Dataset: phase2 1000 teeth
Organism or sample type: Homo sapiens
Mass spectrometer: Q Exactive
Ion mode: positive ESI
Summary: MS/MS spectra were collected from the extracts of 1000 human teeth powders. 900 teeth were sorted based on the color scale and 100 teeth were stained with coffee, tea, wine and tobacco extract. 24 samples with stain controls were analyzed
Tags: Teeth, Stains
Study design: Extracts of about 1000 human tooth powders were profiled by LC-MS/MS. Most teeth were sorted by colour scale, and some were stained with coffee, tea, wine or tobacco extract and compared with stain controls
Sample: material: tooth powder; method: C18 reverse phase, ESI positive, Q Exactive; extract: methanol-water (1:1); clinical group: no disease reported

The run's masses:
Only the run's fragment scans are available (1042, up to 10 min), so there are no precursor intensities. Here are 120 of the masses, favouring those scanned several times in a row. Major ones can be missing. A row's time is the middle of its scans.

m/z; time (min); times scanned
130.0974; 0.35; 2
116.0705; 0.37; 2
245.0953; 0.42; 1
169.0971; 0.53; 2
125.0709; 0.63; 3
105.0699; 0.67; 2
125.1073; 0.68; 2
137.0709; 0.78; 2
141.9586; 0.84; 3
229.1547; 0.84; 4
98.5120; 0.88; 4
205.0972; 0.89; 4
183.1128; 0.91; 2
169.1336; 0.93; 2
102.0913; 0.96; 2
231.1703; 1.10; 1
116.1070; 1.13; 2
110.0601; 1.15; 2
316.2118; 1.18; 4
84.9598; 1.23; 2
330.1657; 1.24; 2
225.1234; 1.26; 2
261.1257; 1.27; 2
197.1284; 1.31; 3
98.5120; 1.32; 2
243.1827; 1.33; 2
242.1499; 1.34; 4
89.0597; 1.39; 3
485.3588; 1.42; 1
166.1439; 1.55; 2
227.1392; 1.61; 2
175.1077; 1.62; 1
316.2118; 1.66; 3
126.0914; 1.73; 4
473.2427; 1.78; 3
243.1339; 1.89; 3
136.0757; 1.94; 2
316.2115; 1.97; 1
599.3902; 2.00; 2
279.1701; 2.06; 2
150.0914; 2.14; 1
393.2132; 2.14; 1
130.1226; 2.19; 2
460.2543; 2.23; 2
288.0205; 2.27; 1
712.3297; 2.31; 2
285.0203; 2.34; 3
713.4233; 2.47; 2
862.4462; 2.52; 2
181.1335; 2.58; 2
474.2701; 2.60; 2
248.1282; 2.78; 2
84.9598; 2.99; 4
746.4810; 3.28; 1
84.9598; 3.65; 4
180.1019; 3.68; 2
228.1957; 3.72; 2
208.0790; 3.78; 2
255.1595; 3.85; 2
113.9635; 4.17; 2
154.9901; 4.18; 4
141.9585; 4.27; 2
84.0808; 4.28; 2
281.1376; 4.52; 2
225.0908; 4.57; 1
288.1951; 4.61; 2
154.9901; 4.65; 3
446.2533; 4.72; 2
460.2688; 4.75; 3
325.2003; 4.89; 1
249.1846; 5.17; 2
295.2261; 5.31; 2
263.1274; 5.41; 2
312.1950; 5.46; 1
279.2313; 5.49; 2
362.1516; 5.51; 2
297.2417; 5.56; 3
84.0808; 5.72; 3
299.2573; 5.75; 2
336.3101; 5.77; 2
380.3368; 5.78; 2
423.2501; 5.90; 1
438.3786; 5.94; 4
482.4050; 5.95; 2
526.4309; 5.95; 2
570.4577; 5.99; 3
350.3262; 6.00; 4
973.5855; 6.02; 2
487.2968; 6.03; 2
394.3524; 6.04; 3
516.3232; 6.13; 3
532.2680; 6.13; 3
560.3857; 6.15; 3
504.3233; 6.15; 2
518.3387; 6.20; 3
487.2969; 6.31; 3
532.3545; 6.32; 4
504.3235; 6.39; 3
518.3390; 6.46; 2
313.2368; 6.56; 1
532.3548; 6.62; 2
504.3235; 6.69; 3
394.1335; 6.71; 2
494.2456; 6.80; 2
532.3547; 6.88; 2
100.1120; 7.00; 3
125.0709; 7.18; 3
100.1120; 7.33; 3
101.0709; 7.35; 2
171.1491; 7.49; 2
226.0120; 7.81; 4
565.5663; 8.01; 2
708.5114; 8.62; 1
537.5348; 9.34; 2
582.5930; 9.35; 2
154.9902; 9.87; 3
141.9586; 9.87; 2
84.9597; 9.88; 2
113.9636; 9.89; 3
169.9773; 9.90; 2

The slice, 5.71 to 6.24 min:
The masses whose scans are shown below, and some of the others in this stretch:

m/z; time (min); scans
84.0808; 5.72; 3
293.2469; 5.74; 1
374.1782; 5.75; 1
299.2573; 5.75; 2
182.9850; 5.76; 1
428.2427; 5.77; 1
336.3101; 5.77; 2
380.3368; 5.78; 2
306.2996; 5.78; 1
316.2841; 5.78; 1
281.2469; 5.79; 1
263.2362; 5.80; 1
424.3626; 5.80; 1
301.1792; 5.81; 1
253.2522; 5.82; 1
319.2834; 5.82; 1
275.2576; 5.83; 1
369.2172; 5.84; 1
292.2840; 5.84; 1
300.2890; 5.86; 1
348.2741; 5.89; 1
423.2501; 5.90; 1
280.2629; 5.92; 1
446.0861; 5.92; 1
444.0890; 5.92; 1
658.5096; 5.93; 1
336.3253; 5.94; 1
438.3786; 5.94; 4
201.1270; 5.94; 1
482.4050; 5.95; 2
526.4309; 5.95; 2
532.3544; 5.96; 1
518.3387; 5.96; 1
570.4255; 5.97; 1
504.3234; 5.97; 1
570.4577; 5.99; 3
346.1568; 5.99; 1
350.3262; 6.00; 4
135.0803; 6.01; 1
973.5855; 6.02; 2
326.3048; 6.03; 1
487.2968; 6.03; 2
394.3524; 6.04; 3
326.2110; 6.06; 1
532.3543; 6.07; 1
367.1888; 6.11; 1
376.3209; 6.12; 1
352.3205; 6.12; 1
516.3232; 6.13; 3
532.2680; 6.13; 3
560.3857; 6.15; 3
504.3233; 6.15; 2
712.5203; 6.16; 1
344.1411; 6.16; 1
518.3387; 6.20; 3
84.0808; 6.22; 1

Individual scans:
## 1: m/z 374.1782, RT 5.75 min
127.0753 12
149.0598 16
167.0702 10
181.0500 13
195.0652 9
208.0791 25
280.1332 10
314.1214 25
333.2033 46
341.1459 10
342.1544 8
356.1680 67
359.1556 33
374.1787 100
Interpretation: The ion is C21H28NO3S+. A better scan would help confirm this.
Peaks:
- 374.1787 C21H28NO3S+ precursor
- 359.1556 C20H25NO3S+•
- 356.1680 C21H26NO2S+ (loss of H2O)
- 341.1459 C20H23NO2S+•
- 314.1214 C18H20NO2S+ (loss of C3H8O)
- 280.1332 C18H18NO2+
- 208.0791 C11H14NOS+
- 167.0702 C9H11O3+
- 149.0598 C9H9O2+
- 127.0753 C7H11O2+

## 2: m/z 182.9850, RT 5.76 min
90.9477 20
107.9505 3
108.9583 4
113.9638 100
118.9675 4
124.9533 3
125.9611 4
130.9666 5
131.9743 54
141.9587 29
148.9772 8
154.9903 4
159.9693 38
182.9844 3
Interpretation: Reads as inorganic or metal-containing ion.

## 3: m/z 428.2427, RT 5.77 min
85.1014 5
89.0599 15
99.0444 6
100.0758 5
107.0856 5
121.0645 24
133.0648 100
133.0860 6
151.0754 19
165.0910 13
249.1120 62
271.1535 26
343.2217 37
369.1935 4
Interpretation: Best ion formula, uncertain: C25H34NO5+.
Peaks:
- 271.1535 C14H23O5+
- 249.1120 C14H17O4+
- 165.0910 C10H13O2+
- 151.0754 C9H11O2+
- 133.0648 C9H9O+
- 121.0645 C8H9O+
- 107.0856 C8H11+
- 99.0444 C5H7O2+
- 85.1014 C6H13+

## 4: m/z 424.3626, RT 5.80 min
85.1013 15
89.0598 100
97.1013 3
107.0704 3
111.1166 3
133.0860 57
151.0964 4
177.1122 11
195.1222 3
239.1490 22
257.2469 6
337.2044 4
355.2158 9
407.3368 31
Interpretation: Likely Laureth-5, CCCCCCCCCCCCOCCOCCOCCOCCOCCO or a close isomer (C22H46O6, [M+NH4]+). Likely class: Organooxygen compounds.
Peaks:
- 407.3368 C22H47O6+ (loss of NH3)
- 239.1490 C10H23O6+
- 85.1013 C6H13+

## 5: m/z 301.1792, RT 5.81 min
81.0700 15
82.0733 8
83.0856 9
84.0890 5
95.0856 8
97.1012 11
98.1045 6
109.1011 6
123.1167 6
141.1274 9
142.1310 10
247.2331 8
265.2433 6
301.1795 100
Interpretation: Best ion formula, uncertain: C19H25O3+.

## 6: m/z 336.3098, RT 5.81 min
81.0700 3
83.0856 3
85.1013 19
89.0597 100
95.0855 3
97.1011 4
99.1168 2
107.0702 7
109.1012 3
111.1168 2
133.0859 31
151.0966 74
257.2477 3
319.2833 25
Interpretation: Likely Triethylene Glycol Monododecyl Ether, CCCCCCCCCCCCOCCOCCOCCO or a close isomer (C18H38O4, [M+NH4]+). Likely class: Organooxygen compounds.
Peaks:
- 319.2833 C18H39O4+ (loss of NH3)
- 151.0966 C6H15O4+
- 107.0702 C4H11O3+
- 85.1013 C6H13+

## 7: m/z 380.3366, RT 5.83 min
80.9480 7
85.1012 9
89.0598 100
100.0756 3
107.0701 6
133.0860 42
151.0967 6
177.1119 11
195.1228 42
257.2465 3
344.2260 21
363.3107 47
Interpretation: Likely 3,6,9,12-Tetraoxatetracosan-1-ol, CCCCCCCCCCCCOCCOCCOCCOCCO or a close isomer (C20H42O5, [M+NH4]+). Likely class: Organooxygen compounds.
Peaks:
- 363.3107 C20H43O5+ (loss of NH3)
- 195.1228 C8H19O5+
- 151.0967 C6H15O4+
- 107.0701 C4H11O3+
- 85.1012 C6H13+

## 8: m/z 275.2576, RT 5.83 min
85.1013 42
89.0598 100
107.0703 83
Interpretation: Likely 2-(2-dodecoxyethoxy)ethanol, CCCCCCCCCCCCOCCOCCO or a close isomer (C16H34O3, [M+H]+). Likely class: Organooxygen compounds.
Peaks:
- 107.0703 C4H11O3+
- 85.1013 C6H13+

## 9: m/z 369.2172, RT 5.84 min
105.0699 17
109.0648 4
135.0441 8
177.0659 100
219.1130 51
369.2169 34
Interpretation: Ion C22H29N2O3+, likely [M+H]+ of C22H28N2O3; structure open.
Peaks:
- 369.2169 C22H29N2O3+ precursor
- 219.1130 C12H15N2O2+
- 177.0659 C9H9N2O2+
- 135.0441 C8H7O2+
- 105.0699 C8H9+

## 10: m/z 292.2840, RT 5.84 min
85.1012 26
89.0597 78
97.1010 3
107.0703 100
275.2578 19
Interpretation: Comes out with scan 8, and together they fit one molecule, C16H34O3, as [M+H]+ there and [M+NH4]+ here. [M+NH4]+ of C16H34O3; a weak lead is 2-(2-dodecoxyethoxy)ethanol, CCCCCCCCCCCCOCCOCCO or something close to it. Likely class: Organooxygen compounds.
Peaks:
- 275.2578 C16H35O3+ (loss of NH3)
- 107.0703 C4H11O3+
- 85.1012 C6H13+

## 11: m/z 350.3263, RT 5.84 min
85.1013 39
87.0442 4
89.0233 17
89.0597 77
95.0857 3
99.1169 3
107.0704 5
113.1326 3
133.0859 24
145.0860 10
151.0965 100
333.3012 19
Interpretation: [M+NH4]+ of C19H40O4; a weak lead is 2-[2-(2-tridecoxyethoxy)ethoxy]ethanol, CCCCCCCCCCCCCOCCOCCOCCO or something close to it. Likely class: Organooxygen compounds.
Peaks:
- 333.3012 C19H41O4+ (loss of NH3)
- 151.0965 C6H15O4+
- 145.0860 C7H13O3+
- 107.0704 C4H11O3+
- 89.0233 C3H5O3+
- 87.0442 C4H7O2+
- 85.1013 C6H13+

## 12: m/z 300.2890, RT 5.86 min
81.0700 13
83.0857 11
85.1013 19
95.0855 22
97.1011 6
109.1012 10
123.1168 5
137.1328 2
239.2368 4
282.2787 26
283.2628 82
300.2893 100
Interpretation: Likely Palmitoylethanolamide, CCCCCCCCCCCCCCCC(=O)NCCO or a close isomer (C18H37NO2, [M+H]+). Likely class: Organonitrogen compounds.
Peaks:
- 300.2893 C18H38NO2+ precursor
- 283.2628 C18H35O2+ (loss of NH3)
- 282.2787 C18H36NO+ (loss of H2O)
- 239.2368 C16H31O+ (loss of C2H7NO)
- 123.1168 C9H15+
- 109.1012 C8H13+
- 97.1011 C7H13+
- 95.0855 C7H11+
- 85.1013 C6H13+
- 83.0857 C6H11+
- 81.0700 C6H9+

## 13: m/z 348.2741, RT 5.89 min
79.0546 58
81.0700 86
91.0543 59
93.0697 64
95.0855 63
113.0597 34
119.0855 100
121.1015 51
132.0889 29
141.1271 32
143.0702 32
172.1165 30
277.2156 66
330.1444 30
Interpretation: Best ion formula, uncertain: C18H38NO5+. A better scan would help confirm this.
Peaks:
- 277.2156 C18H29O2+
- 143.0702 C7H11O3+
- 141.1271 C9H17O+
- 121.1015 C9H13+
- 119.0855 C9H11+
- 113.0597 C6H9O2+
- 95.0855 C7H11+
- 93.0697 C7H9+
- 91.0543 C7H7+
- 81.0700 C6H9+
- 79.0546 C6H7+

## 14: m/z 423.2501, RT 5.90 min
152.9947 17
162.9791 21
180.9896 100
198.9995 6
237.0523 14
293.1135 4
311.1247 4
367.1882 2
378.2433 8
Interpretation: [M+H]+ of C20H39O7P, probably dibutyl 2-dibutoxyphosphorylbutanedioate, CCCCOC(=O)CC(C(=O)OCCCC)P(=O)(OCCCC)OCCCC.
Peaks:
- 311.1247 C12H24O7P+
- 237.0523 C8H14O6P+
- 198.9995 C4H8O7P+
- 180.9896 C4H6O6P+
- 162.9791 C4H4O5P+
- 152.9947 C3H6O5P+
Possible structures for C20H39O7P [M+H]+ (probability):
- 74% dibutyl 2-dibutoxyphosphorylbutanedioate, CCCCOC(=O)CC(C(=O)OCCCC)P(=O)(OCCCC)OCCCC
- 26% not listed

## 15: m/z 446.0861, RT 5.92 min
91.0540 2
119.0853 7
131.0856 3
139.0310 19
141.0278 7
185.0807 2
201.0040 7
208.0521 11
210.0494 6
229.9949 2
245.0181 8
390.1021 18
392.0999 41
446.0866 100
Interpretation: Low-mass fragments fit 131.0856 C10H11+, 119.0853 C9H11+, 91.0540 C7H7+.

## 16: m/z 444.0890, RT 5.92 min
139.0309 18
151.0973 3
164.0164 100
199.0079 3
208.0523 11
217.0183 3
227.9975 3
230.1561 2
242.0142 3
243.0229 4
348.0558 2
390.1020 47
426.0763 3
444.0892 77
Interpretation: Unknown.

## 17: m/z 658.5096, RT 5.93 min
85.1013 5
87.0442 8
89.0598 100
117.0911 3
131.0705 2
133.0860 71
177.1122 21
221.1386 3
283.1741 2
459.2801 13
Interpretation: Ion C33H72NO11+, likely [M+NH4]+ of C33H68O11; structure open. Likely class: Organooxygen compounds.
Peaks:
- 459.2801 C20H43O11+
- 177.1122 C8H17O4+
- 133.0860 C6H13O3+
- 89.0598 C4H9O2+
- 87.0442 C4H7O2+
- 85.1013 C6H13+
Possible structures for C33H68O11 [M+NH4]+ (probability):
- 23% C13-Alcohol-10-ethoxylate, CCCCCCCCCCCCCOCCOCCOCCOCCOCCOCCOCCOCCOCCOCCO
- 20% CCCCCCCCCCCC(C)OCCOCCOCCOCCOCCOCCOCCOCCOCCOCCO
- 5% CC(C)CCCCCCCCCCOCCOCCOCCOCCOCCOCCOCCOCCOCCOCCO
- 52% not listed

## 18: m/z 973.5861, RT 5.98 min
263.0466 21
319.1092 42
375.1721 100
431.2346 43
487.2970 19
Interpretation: Best ion formula, uncertain: C58H87O8P2+.
Peaks:
- 375.1721 C21H28O4P+
- 319.1092 C17H20O4P+
- 263.0466 C13H12O4P+

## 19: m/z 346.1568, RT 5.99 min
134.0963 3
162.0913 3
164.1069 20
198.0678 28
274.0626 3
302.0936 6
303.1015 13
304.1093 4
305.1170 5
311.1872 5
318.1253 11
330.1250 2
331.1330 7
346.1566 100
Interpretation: Ion C20H25ClNO2+, likely [M+H]+ of C20H24ClNO2; structure open.
Peaks:
- 346.1566 C20H25ClNO2+ precursor
- 331.1330 C19H22ClNO2+•
- 330.1250 C19H21ClNO2+ (loss of CH4)
- 318.1253 C18H21ClNO2+ (loss of C2H4)
- 311.1872 C20H25NO2+•
- 305.1170 C17H20ClNO2+•
- 304.1093 C17H19ClNO2+ (loss of C3H6)
- 303.1015 C17H18ClNO2+•
- 302.0936 C17H17ClNO2+ (loss of C3H8)
- 274.0626 C15H13ClNO2+ (loss of C5H12)
- 198.0678 C10H13ClNO+
- 164.1069 C10H14NO+
- 162.0913 C10H12NO+
- 134.0963 C9H12N+
Possible structures for C20H24ClNO2 [M+H]+ (probability):
- 11% CC1=CC(=O)C(C(C)C)=CC1=Nc1cc(C(C)C)c(O)c(Cl)c1C (in silico)
- 89% not listed

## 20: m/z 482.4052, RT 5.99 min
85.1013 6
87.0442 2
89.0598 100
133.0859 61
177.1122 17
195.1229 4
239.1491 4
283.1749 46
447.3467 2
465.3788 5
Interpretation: Ion C25H56NO7+, likely [M+NH4]+ of C25H52O7; structure open. Likely class: Organooxygen compounds.
Peaks:
- 465.3788 C25H53O7+ (loss of NH3)
- 283.1749 C12H27O7+
- 85.1013 C6H13+
Possible structures for C25H52O7 [M+NH4]+ (probability):
- 27% CCCCCCCCCCCCCOCCOCCOCCOCCOCCOCCO
- 8% CCCCCCCCCCCC(C)OCCOCCOCCOCCOCCOCCO (in silico)
- 65% not listed

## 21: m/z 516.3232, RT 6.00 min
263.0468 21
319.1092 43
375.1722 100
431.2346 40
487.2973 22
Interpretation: Best ion formula, uncertain: C32H42N3O3+. A better scan would help confirm this.
Peaks:
- 487.2973 C31H39N2O3+ (loss of CH3N)
- 431.2346 C27H31N2O3+ (loss of C5H11N)
- 375.1722 C23H23N2O3+
- 319.1092 C19H15N2O3+

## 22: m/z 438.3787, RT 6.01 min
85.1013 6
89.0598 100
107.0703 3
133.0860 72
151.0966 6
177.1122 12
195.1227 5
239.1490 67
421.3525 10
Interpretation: Ion C23H52NO6+, likely [M+NH4]+ of C23H48O6; structure open. Likely class: Organooxygen compounds.
Peaks:
- 421.3525 C23H49O6+ (loss of NH3)
- 239.1490 C10H23O6+
- 195.1227 C8H19O5+
- 151.0966 C6H15O4+
- 85.1013 C6H13+
Possible structures for C23H48O6 [M+NH4]+ (probability):
- 20% 2-[2-[2-[2-(2-tridecoxyethoxy)ethoxy]ethoxy]ethoxy]ethanol, CCCCCCCCCCCCCOCCOCCOCCOCCOCCO
- 11% CCCCCCCCCCCC(C)OCCOCCOCCOCCOCCO (in silico)
- 69% not listed

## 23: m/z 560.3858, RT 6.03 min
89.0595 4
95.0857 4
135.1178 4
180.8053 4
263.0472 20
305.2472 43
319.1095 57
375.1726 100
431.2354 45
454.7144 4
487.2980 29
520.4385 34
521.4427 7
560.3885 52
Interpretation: Formula candidates: C33H55NO4P+, score 0.30.

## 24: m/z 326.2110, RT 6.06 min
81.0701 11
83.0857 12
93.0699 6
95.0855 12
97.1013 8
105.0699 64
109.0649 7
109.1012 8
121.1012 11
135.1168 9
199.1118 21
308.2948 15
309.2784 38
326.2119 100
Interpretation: Best ion formula, uncertain: C21H28NO2+.
Peaks:
- 326.2119 C21H28NO2+ precursor
- 199.1118 C14H15O+
- 135.1168 C10H15+
- 121.1012 C9H13+
- 109.1012 C8H13+
- 109.0649 C7H9O+
- 105.0699 C8H9+
- 97.1013 C7H13+
- 95.0855 C7H11+
- 93.0699 C7H9+
- 83.0857 C6H11+
- 81.0701 C6H9+

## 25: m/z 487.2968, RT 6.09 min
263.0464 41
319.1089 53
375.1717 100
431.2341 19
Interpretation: [M+H]+ of C29H43O4P; best candidate, uncertain: CC(C)(C)c1cc2c(c(C(C)(C)C)c1)OP(=O)(O)Oc1c(cc(C(C)(C)C)cc1C(C)(C)C)C2. Likely class: Organic phosphoric acids and derivatives.
Peaks:
- 431.2341 C25H36O4P+ (loss of C4H8)
- 375.1717 C21H28O4P+
- 319.1089 C17H20O4P+
- 263.0464 C13H12O4P+
Possible structures for C29H43O4P [M+H]+ (probability):
- 54% CC(C)(C)c1cc2c(c(C(C)(C)C)c1)OP(=O)(O)Oc1c(cc(C(C)(C)C)cc1C(C)(C)C)C2
- 4% CC(C)(C)c1ccc2c(C(C)(C)C)c1Cc1c(C(C)(C)C)ccc(c1C(C)(C)C)OP(=O)(O)O2
- 4% COP1(=O)Oc2c(cc(C(C)(C)C)cc2C(C)(C)C)-c2cc(C(C)(C)C)cc(C(C)(C)C)c2O1
- 4% CC(C)(C)c1cc2c(c(C(C)(C)C)c1)Cc1c(cc(C(C)(C)C)cc1C(C)(C)C)OP(=O)(O)O2
- 34% not listed

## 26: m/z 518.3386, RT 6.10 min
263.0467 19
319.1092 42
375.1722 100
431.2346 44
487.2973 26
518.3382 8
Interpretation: Losses from the precursor: CH5N to 487.2973. Formula candidates: C30H49NO4P+, score 0.29.

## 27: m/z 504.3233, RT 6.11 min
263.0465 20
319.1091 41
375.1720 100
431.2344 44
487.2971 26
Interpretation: [M+NH4]+ of C29H43O4P; best candidate, uncertain: CC(C)(C)c1cc2c(c(C(C)(C)C)c1)OP(=O)(O)Oc1c(cc(C(C)(C)C)cc1C(C)(C)C)C2.
Peaks:
- 487.2971 C29H44O4P+ (loss of NH3)
- 431.2344 C25H36O4P+ (loss of C4H11N)
- 375.1720 C21H28O4P+
- 319.1091 C17H20O4P+
- 263.0465 C13H12O4P+
Possible structures for C29H43O4P [M+NH4]+ (probability):
- 63% CC(C)(C)c1cc2c(c(C(C)(C)C)c1)OP(=O)(O)Oc1c(cc(C(C)(C)C)cc1C(C)(C)C)C2
- 37% not listed

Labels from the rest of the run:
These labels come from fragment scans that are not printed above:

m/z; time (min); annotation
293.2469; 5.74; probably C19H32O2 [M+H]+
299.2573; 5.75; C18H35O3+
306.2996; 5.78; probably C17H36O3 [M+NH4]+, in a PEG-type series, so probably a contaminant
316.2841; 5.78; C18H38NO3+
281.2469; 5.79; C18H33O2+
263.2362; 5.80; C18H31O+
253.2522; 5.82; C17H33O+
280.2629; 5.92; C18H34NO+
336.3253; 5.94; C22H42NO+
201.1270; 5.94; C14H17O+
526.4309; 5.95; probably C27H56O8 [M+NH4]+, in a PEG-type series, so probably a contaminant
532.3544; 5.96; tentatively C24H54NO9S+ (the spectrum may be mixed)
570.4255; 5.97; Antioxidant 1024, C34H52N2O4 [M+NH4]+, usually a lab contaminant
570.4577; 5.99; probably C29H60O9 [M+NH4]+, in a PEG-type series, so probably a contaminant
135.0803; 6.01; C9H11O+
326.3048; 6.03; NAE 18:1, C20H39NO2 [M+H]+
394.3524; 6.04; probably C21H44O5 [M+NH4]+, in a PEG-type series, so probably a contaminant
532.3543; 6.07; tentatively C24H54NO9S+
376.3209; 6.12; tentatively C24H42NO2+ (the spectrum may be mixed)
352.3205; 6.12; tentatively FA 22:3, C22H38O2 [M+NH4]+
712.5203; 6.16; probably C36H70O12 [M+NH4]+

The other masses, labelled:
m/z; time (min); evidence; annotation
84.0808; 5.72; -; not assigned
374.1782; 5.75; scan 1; probably C21H28NO3S+
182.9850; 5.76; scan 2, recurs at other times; probably an inorganic or metal-containing ion (perhaps background, or a peak's tail)
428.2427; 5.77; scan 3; tentatively C25H34NO5+
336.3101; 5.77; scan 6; likely Triethylene Glycol Monododecyl Ether or an isomer, C18H38O4 [M+NH4]+, usually a lab contaminant
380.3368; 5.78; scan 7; likely 3,6,9,12-Tetraoxatetracosan-1-ol or an isomer, C20H42O5 [M+NH4]+, usually a lab contaminant
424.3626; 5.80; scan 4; likely Laureth-5 or an isomer, C22H46O6 [M+NH4]+, usually a lab contaminant
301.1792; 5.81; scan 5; tentatively C19H25O3+
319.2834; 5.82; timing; probably [M+H]+ of the molecule that gives 336.3101 (likely Triethylene Glycol Monododecyl Ether or an isomer), usually a lab contaminant
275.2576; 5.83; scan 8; likely 2-(2-dodecoxyethoxy)ethanol or an isomer, C16H34O3 [M+H]+, usually a lab contaminant
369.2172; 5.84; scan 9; probably C22H28N2O3 [M+H]+
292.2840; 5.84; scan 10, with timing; probably [M+NH4]+ of the molecule that gives 275.2576 (likely 2-(2-dodecoxyethoxy)ethanol or an isomer), usually a lab contaminant
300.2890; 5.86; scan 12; likely Palmitoylethanolamide or an isomer, C18H37NO2 [M+H]+
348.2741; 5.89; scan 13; tentatively C18H38NO5+
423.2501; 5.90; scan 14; likely dibutyl 2-dibutoxyphosphorylbutanedioate, C20H39O7P [M+H]+, usually a lab contaminant
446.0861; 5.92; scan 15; not assigned
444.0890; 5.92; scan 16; not assigned
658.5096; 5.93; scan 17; probably C33H68O11 [M+NH4]+
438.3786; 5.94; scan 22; probably C23H48O6 [M+NH4]+, in a PEG-type series, so probably a contaminant
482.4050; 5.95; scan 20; probably C25H52O7 [M+NH4]+, in a PEG-type series, so probably a contaminant
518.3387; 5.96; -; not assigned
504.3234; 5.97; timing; probably [M+NH4]+ of the molecule that gives 487.2968 (C29H43O4P), usually a lab contaminant
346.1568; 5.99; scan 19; probably C20H24ClNO2 [M+H]+
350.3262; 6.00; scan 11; tentatively 2-[2-(2-tridecoxyethoxy)ethoxy]ethanol or an isomer, C19H40O4 [M+NH4]+, usually a lab contaminant
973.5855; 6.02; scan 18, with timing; probably [2M+H]+ of the molecule that gives 487.2968 (C29H43O4P), usually a lab contaminant
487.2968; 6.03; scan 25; tentatively CC(C)(C)c1cc2c(c(C(C)(C)C)c1)OP(=O)(O)Oc1c(cc(C(C)(C)C)cc1C(C)(C)C)C2, C29H43O4P [M+H]+, usually a lab contaminant
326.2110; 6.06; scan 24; tentatively C21H28NO2+
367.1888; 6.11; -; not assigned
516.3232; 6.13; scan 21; tentatively C32H42N3O3+
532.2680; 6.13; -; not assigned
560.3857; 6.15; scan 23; not assigned
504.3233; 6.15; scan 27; tentatively CC(C)(C)c1cc2c(c(C(C)(C)C)c1)OP(=O)(O)Oc1c(cc(C(C)(C)C)cc1C(C)(C)C)C2, C29H43O4P [M+NH4]+, usually a lab contaminant
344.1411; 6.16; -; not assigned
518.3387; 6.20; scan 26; not assigned
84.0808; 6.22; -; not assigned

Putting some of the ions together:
- At 5.77 min, 2 masses probably come from one molecule, likely Triethylene Glycol Monododecyl Ether or an isomer (C18H38O4), usually a lab contaminant: 336.3101 [M+NH4]+ and 319.2834 [M+H]+.
- At 5.83 min, 2 masses probably come from one molecule, likely 2-(2-dodecoxyethoxy)ethanol or an isomer (C16H34O3), usually a lab contaminant: 275.2576 [M+H]+ and 292.2840 [M+NH4]+.
- At 6.03 min, 3 masses probably come from one molecule, tentatively CC(C)(C)c1cc2c(c(C(C)(C)C)c1)OP(=O)(O)Oc1c(cc(C(C)(C)C)cc1C(C)(C)C)C2 (C29H43O4P), usually a lab contaminant: 487.2968 [M+H]+, 504.3234 [M+NH4]+ and 973.5855 [2M+H]+.